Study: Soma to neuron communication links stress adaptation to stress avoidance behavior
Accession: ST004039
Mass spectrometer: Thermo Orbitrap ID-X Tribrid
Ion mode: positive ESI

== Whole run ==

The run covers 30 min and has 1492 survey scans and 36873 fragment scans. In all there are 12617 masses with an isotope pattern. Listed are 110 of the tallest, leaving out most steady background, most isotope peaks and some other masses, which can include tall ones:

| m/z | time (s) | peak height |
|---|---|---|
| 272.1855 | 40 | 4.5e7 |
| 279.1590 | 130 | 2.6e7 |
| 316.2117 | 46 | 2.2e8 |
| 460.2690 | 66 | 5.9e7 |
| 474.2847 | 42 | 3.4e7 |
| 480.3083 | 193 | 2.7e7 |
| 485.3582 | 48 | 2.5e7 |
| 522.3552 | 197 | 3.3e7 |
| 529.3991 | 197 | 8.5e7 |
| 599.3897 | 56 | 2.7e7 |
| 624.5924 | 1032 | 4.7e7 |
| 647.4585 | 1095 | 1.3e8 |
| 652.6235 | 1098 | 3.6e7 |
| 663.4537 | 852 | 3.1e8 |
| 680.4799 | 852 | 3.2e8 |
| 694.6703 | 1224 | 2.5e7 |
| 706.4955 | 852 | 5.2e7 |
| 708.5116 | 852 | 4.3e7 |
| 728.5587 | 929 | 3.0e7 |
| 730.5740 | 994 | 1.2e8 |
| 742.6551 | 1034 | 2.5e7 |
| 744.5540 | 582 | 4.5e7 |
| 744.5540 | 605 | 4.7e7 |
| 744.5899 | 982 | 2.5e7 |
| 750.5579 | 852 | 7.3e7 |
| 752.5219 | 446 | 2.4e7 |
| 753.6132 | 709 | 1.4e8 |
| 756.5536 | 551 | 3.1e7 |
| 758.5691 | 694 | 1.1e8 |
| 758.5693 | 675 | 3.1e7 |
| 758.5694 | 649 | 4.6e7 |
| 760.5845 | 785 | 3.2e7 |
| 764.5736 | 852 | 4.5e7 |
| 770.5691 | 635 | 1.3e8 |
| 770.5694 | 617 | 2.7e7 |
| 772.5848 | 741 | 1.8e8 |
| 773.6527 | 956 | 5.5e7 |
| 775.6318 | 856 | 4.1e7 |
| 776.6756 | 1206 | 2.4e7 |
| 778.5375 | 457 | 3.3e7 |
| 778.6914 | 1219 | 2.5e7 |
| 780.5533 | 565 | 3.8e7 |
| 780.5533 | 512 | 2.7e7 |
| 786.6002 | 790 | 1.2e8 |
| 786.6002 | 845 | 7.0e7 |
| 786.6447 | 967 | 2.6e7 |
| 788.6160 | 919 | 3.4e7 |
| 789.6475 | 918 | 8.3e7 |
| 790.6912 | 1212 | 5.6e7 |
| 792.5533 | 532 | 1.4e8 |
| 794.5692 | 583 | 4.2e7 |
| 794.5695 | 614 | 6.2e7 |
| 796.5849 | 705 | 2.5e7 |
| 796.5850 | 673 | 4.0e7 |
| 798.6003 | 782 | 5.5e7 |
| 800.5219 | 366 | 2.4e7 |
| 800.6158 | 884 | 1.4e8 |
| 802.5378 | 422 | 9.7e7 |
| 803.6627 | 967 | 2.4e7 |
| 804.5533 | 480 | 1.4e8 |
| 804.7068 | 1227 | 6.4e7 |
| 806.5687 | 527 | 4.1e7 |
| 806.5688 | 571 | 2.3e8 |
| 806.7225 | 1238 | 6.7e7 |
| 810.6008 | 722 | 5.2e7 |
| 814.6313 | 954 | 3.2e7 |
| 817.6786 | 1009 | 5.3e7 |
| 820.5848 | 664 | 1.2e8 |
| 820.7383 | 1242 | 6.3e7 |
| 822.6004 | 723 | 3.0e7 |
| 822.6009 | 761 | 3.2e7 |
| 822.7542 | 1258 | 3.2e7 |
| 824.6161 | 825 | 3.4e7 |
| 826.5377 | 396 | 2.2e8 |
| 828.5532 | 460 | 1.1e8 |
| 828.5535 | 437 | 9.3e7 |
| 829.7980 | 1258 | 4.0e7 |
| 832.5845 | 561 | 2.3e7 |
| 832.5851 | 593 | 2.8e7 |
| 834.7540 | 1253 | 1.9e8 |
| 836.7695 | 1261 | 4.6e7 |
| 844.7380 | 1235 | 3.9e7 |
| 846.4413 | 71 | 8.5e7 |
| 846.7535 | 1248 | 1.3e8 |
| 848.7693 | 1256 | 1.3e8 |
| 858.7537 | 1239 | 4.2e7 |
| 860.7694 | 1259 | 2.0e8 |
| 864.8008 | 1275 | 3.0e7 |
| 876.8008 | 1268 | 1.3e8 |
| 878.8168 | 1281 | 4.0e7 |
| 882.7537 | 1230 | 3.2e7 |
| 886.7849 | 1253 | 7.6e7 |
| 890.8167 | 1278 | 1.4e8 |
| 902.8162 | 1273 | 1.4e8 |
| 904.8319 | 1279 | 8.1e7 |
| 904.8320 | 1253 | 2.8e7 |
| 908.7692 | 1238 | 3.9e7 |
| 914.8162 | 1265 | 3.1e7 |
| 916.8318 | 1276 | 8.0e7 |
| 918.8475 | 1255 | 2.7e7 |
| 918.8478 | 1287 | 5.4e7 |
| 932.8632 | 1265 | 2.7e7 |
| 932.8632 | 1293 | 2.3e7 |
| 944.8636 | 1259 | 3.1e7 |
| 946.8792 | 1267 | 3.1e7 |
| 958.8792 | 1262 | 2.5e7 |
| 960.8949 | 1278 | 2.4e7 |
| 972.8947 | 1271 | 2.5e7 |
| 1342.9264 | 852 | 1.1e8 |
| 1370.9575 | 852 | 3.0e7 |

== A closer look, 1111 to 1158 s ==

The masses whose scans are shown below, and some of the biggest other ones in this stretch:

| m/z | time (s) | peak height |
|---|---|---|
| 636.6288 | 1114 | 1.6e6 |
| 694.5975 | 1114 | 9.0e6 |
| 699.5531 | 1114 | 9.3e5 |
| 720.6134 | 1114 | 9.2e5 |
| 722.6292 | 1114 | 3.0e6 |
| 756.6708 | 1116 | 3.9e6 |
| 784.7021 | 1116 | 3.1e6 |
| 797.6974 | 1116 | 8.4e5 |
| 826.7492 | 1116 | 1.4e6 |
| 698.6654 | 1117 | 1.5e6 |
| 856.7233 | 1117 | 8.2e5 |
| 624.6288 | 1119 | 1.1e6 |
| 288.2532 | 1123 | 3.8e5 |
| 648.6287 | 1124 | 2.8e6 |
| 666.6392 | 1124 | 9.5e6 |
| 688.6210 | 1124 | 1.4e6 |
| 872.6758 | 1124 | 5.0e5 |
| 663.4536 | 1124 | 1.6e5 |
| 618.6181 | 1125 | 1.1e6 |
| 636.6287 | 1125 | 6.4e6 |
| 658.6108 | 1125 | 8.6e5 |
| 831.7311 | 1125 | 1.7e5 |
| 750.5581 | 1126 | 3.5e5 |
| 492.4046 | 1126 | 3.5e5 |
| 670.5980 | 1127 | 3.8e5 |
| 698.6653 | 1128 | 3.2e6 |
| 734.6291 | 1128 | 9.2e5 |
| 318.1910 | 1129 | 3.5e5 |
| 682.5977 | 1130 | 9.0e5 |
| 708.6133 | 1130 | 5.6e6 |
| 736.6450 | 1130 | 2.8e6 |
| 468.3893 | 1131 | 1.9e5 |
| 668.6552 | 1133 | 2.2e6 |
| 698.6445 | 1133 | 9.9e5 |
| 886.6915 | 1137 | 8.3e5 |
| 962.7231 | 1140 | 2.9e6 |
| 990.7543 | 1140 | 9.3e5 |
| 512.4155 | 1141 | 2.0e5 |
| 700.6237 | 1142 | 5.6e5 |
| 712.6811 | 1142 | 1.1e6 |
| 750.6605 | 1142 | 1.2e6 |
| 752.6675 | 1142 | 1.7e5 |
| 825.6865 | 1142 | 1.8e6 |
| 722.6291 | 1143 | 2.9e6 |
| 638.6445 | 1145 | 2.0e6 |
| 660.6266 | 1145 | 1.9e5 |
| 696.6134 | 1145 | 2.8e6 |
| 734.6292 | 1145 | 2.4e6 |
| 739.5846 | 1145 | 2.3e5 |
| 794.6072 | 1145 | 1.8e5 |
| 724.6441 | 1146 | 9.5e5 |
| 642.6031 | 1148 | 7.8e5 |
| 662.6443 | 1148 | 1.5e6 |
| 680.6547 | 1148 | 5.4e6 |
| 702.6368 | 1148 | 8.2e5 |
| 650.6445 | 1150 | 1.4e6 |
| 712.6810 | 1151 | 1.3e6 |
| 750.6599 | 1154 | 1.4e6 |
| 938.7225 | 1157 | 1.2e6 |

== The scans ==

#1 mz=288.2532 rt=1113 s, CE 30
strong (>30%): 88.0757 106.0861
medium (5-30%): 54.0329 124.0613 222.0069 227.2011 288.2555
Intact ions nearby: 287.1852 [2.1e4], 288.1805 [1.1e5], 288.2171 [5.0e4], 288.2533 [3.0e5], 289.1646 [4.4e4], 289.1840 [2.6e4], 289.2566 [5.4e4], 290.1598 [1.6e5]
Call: [M+H]+ of C16H33NO3: Lauryl diethanolamide, CCCCCCCCCCCC(=O)N(CCO)CCO, or an isomer much like it. Class: Fatty Acyls.
Candidates for C16H33NO3 [M+H]+, with the chance of each:
- Lauryl diethanolamide, CCCCCCCCCCCC(=O)N(CCO)CCO 16%
- none of these 84%
Assigned peaks:
- 288.2555: precursor
- 227.2011: C14H27O2+ (C2H7NO lost)
- 106.0861: C4H12NO2+
- 88.0757: C4H10NO+
- 54.0329: C3H4N+

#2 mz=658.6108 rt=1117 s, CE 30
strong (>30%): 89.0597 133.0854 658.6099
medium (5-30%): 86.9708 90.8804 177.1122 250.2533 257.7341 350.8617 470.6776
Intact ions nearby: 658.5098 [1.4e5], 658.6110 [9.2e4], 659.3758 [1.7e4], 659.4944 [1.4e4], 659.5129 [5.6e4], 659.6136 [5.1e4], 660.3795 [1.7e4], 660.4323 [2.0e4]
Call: A weak lead: Cer 41:1;O2, C41H81NO3, [M+Na]+. The spectrum may be mixed.
Assigned peaks:
- 658.6099: precursor
- 250.2533: C17H32N+

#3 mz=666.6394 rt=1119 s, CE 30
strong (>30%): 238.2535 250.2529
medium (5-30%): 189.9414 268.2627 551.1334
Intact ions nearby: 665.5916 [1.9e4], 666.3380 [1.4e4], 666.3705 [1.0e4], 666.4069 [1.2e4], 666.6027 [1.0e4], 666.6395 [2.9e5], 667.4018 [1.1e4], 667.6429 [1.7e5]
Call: Likely the lipid Cer 42:1;O3 (C42H83NO4, [M+H]+).
Assigned peaks:
- 268.2627: C17H34NO+
- 250.2529: C17H32N+
- 238.2535: C16H32N+

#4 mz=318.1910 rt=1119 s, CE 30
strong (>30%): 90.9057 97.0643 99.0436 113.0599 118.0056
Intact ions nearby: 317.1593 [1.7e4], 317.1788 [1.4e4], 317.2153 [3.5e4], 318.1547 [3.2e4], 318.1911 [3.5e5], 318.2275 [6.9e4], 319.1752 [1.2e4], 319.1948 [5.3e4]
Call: Tentative composition C15H28NO6+.
Assigned peaks:
- 113.0599: C6H9O2+
- 99.0436: C5H7O2+
- 97.0643: C6H9O+

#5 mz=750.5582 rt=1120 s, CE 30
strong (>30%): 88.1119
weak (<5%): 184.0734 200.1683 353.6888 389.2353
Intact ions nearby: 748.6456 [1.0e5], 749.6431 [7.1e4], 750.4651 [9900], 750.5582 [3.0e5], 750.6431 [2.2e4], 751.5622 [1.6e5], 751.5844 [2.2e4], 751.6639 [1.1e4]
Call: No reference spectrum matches. Ranked ion formulas (unconfirmed): C47H77NO4P+ 0.28. Fragments with one fitting formula: 88.1119 C5H14N+.

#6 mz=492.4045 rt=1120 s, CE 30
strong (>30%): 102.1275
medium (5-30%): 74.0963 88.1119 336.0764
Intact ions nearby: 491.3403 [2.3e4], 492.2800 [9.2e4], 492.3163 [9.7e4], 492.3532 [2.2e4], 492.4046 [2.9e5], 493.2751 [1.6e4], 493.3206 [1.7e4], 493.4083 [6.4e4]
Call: Tentative composition C30H54NO4+.

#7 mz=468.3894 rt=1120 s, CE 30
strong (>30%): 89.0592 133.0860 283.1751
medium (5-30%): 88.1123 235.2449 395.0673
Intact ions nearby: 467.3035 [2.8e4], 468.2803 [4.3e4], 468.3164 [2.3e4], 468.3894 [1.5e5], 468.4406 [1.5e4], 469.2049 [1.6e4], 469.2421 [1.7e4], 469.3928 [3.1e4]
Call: Tentative composition C24H54NO7+. Class: Organooxygen compounds.
Assigned peaks:
- 283.1751: C12H27O7+

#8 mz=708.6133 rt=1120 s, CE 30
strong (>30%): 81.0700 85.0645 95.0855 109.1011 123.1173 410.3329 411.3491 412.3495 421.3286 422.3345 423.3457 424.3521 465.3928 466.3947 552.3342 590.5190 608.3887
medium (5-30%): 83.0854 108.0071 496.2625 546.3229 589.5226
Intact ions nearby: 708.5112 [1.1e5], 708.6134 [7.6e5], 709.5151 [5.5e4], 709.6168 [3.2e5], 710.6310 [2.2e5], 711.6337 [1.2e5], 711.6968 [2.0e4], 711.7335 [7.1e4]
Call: Composition C43H82NO6+; not identified further.

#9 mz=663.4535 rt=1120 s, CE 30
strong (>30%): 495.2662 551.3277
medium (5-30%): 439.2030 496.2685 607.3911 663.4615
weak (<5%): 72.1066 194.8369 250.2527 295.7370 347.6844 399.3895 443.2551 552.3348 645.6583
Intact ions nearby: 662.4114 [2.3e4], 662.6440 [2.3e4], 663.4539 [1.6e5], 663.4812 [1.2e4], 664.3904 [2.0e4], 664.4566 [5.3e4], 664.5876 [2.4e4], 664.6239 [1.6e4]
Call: Likely Tris(2,4-di-tert-butylphenyl)phosphate, CC(C)(C)c1ccc(OP(=O)(Oc2ccc(C(C)(C)C)cc2C(C)(C)C)Oc2ccc(C(C)(C)C)cc2C(C)(C)C)c(C(C)(C)C)c1 (C42H63O4P, [M+H]+). Class: Organic phosphoric acids and derivatives.
Candidates for C42H63O4P [M+H]+, with the chance of each:
- Tris(2,4-di-tert-butylphenyl)phosphate, CC(C)(C)c1ccc(OP(=O)(Oc2ccc(C(C)(C)C)cc2C(C)(C)C)Oc2ccc(C(C)(C)C)cc2C(C)(C)C)c(C(C)(C)C)c1 81%
- none of these 19%
Assigned peaks:
- 607.3911: C38H56O4P+ (C4H8 lost)
- 551.3277: C34H48O4P+
- 495.2662: C30H40O4P+
- 439.2030: C26H32O4P+

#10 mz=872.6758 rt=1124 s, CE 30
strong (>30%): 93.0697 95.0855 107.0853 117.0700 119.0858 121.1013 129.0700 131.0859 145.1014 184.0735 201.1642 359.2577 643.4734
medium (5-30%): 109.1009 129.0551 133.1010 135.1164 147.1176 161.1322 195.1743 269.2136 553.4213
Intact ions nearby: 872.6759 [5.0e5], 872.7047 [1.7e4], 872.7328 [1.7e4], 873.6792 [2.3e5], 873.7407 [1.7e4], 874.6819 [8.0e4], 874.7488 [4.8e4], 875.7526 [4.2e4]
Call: Level 4: C56H90NO6+.
Assigned peaks:
- 359.2577: C23H35O3+
- 269.2136: C19H27N+•
- 201.1642: C15H21+
- 195.1743: C13H23O+
- 161.1322: C12H17+
- 145.1014: C11H13+
- 135.1164: C10H15+
- 133.1010: C10H13+
- 131.0859: C10H11+
- 129.0700: C10H9+
- 129.0551: C6H9O3+
- 121.1013: C9H13+
- 119.0858: C9H11+
- 117.0700: C9H9+
- 109.1009: C8H13+
- 107.0853: C8H11+
- 95.0855: C7H11+
- 93.0697: C7H9+

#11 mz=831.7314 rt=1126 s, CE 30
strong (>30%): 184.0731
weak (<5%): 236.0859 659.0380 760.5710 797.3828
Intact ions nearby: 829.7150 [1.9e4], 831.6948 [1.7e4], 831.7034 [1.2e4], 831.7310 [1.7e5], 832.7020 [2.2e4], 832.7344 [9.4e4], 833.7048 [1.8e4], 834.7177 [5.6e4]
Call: [M+H]+ of SM 43:0;O2, C48H99N2O6P (rule-based lipid annotation).
Assigned peaks:
- 184.0731: C5H15NO4P+

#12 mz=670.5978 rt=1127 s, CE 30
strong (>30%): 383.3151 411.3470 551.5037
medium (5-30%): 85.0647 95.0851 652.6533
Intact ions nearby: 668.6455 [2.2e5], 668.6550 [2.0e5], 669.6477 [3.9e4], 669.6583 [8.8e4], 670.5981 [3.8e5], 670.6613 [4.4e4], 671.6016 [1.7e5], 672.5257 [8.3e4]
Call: Tentative composition C40H80NO6+.
Assigned peaks:
- 551.5037: C35H67O4+
- 411.3470: C25H47O4+
- 383.3151: C23H43O4+
- 95.0851: C7H11+
- 85.0647: C5H9O+

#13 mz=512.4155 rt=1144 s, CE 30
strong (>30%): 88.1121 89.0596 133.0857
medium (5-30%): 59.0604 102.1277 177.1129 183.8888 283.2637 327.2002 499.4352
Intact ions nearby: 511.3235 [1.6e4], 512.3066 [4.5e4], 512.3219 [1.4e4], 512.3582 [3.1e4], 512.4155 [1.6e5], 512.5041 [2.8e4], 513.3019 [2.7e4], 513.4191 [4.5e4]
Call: Composition C26H58NO8+; not identified further. Class: Organooxygen compounds.
Assigned peaks:
- 327.2002: C14H31O8+
- 133.0857: C6H13O3+
- 89.0596: C4H9O2+

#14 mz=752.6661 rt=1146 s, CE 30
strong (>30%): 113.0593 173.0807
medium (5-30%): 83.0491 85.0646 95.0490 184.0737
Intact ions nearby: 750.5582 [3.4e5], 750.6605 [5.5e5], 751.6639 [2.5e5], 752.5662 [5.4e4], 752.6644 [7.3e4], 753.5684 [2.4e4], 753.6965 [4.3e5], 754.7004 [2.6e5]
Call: Tentative composition C46H88NO6+.

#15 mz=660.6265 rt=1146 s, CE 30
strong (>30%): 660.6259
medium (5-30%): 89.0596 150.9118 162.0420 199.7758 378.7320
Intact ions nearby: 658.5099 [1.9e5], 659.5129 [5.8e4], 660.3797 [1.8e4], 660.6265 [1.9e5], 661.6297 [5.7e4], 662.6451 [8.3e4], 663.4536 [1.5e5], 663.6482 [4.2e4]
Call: Composition C41H83NNaO3+; not identified further. Another ion of the same compound would help confirm this.

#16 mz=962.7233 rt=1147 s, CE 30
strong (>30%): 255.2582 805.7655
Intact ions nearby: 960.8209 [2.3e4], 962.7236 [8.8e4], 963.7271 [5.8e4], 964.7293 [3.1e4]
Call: Composition C63H96NO6+; not identified further. A better scan would help confirm this. Some main peaks are unassigned, so the spectrum may be mixed.

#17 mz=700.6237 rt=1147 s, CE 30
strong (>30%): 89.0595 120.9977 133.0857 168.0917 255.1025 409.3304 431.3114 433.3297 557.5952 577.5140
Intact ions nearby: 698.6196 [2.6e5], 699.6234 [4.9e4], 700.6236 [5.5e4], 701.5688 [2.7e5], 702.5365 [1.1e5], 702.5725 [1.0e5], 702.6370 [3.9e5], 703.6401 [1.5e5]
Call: Tentative composition C45H82NO4+. A better scan would help confirm this.

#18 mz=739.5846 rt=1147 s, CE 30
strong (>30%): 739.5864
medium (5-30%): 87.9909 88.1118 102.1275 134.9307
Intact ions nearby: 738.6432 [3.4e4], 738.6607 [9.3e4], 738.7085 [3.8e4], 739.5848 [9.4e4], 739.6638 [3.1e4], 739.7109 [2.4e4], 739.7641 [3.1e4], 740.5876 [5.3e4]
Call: Composition C45H80NaO6+; not identified further. Another ion of the same compound would help confirm this.

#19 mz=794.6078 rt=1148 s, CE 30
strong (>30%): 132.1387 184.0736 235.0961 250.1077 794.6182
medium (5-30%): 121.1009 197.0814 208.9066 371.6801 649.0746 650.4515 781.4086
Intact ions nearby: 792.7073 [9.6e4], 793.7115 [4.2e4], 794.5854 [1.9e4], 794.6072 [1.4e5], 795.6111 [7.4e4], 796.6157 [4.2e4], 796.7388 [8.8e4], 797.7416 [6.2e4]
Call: Lipid: PC O-38:5 (C46H84NO7P, [M+H]+).
Assigned peaks:
- 650.4515: C37H65NO6P+
- 250.1077: C13H16NO4+
- 235.0961: C13H15O4+
- 197.0814: C10H13O4+
- 184.0736: C5H15NO4P+
- 132.1387: C7H18NO+
- 121.1009: C9H13+

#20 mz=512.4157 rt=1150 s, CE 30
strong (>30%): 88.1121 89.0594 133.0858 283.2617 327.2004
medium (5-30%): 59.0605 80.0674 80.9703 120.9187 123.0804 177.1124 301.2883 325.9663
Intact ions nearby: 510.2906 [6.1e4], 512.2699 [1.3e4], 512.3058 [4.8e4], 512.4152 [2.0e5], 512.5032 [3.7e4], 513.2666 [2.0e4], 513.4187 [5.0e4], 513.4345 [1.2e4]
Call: Composition C26H58NO8+; not identified further. Class: Organooxygen compounds.
Assigned peaks:
- 327.2004: C14H31O8+
- 177.1124: C8H17O4+
- 133.0858: C6H13O3+
- 123.0804: C8H11O+
- 89.0594: C4H9O2+

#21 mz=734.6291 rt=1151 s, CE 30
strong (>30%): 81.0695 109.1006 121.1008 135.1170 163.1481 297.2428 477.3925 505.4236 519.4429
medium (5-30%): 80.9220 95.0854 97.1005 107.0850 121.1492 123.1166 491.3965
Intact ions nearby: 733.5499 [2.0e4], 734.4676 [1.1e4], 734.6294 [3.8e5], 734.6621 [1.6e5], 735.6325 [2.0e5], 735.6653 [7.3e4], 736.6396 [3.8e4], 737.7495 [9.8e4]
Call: Composition C45H84NO6+; not identified further. Class: Glycerolipids.
Assigned peaks:
- 505.4236: C32H57O4+
- 491.3965: C30H53NO4+•
- 477.3925: C30H53O4+
- 297.2428: C18H33O3+
- 163.1481: C12H19+
- 135.1170: C10H15+
- 123.1166: C9H15+
- 121.1008: C9H13+
- 109.1006: C8H13+
- 107.0850: C8H11+
- 97.1005: C7H13+
- 95.0854: C7H11+
- 81.0695: C6H9+

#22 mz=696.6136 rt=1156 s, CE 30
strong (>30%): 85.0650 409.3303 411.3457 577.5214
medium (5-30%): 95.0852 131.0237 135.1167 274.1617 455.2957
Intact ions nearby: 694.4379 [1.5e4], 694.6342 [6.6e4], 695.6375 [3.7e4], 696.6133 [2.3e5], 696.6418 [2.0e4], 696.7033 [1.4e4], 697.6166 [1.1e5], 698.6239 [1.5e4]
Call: Composition C42H82NO6+; not identified further. Class: Glycerolipids.
Assigned peaks:
- 577.5214: C40H67NO+•
- 411.3457: C25H47O4+
- 409.3303: C25H45O4+
- 135.1167: C10H15+
- 95.0852: C7H11+
- 85.0650: C5H9O+

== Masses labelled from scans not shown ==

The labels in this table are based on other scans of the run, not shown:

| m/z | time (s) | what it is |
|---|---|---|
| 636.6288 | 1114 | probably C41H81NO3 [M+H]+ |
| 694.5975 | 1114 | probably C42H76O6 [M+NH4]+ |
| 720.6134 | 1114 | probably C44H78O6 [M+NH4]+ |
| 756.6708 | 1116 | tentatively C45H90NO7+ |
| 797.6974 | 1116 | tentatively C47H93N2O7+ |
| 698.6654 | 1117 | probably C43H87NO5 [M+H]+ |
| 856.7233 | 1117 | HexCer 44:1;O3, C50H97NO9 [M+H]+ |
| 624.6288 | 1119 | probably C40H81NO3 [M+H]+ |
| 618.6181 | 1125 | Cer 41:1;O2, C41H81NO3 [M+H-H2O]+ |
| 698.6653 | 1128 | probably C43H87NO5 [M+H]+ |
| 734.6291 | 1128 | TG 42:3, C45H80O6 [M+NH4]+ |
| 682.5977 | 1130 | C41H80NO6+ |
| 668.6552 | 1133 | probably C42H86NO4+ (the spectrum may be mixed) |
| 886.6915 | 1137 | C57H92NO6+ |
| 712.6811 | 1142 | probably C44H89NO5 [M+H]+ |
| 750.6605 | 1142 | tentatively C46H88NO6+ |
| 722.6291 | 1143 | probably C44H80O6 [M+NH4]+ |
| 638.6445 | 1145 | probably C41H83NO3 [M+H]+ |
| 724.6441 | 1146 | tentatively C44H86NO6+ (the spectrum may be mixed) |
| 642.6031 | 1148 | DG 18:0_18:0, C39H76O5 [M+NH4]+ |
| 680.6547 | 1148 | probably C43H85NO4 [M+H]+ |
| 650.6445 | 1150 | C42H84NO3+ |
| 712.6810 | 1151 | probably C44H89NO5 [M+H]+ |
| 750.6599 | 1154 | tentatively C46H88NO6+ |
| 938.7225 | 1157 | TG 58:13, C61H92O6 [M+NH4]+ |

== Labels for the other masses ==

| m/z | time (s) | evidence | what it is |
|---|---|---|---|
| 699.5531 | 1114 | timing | probably [M+Na]+ of the molecule that gives 694.5975 (C42H76O6) |
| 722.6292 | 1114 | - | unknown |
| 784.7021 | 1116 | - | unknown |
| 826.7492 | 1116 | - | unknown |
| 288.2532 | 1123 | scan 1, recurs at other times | Lauryl diethanolamide or an isomer, C16H33NO3 [M+H]+, usually a lab contaminant (perhaps background, or a peak's tail) |
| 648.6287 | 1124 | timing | probably [M+H-H2O]+ of the molecule that gives 666.6392 (likely Cer 42:1;O3) |
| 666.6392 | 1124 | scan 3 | likely Cer 42:1;O3, C42H83NO4 [M+H]+ |
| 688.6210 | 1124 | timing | probably [M+Na]+ of the molecule that gives 666.6392 (likely Cer 42:1;O3) |
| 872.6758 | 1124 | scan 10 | C56H90NO6+ |
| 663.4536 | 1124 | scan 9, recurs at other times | likely Tris(2,4-di-tert-butylphenyl)phosphate, C42H63O4P [M+H]+, usually a lab contaminant (perhaps background, or a peak's tail) |
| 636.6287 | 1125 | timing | probably [M+H]+ of the molecule that gives 618.6181 (Cer 41:1;O2) |
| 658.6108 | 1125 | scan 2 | tentatively Cer 41:1;O2, C41H81NO3 [M+Na]+ (the spectrum may be mixed) |
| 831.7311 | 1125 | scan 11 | SM 43:0;O2, C48H99N2O6P [M+H]+ |
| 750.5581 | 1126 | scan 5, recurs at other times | unknown (perhaps background, or a peak's tail) |
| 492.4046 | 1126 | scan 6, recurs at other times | tentatively C30H54NO4+ (perhaps background, or a peak's tail) |
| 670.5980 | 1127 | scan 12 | tentatively C40H80NO6+ |
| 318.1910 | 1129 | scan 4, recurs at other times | tentatively C15H28NO6+ (perhaps background, or a peak's tail) |
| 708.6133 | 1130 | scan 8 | probably C43H82NO6+ |
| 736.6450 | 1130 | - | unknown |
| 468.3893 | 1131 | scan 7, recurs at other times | tentatively C24H54NO7+ (perhaps background, or a peak's tail) |
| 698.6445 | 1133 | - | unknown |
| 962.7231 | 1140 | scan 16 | probably C63H96NO6+ (the spectrum may be mixed) |
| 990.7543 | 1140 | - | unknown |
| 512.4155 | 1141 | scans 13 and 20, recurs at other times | C26H58NO8+ (perhaps background, or a peak's tail) |
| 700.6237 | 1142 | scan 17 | tentatively C45H82NO4+ |
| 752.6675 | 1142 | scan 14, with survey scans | probably an isotope peak of 750.6605 |
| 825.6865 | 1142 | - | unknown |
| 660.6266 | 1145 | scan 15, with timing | probably [M+Na]+ of the molecule that gives 638.6445 (C41H83NO3) |
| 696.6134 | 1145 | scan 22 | C42H82NO6+ |
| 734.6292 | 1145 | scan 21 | C45H84NO6+ |
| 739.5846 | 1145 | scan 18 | probably C45H80NaO6+ |
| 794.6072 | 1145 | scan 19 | PC O-38:5, C46H84NO7P [M+H]+ |
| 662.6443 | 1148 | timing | probably [M+H-H2O]+ of the molecule that gives 680.6547 (C43H85NO4) |
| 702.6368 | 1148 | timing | probably [M+Na]+ of the molecule that gives 680.6547 (C43H85NO4) |

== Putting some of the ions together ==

- At 1114 s, 2 masses probably come from one molecule, C42H76O6: 694.5975 [M+NH4]+ and 699.5531 [M+Na]+.
- At 1124 s, 3 masses probably come from one molecule, likely Cer 42:1;O3 (C42H83NO4): 666.6392 [M+H]+, 688.6210 [M+Na]+ and 648.6287 [M+H-H2O]+.
- At 1125 s, 2 masses probably come from one molecule, Cer 41:1;O2 (C41H81NO3): 618.6181 [M+H-H2O]+ and 636.6287 [M+H]+.
- At 1145 s, 2 masses probably come from one molecule, C41H83NO3: 638.6445 [M+H]+ and 660.6266 [M+Na]+.
- At 1148 s, 3 masses probably come from one molecule, C43H85NO4: 680.6547 [M+H]+, 702.6368 [M+Na]+ and 662.6443 [M+H-H2O]+.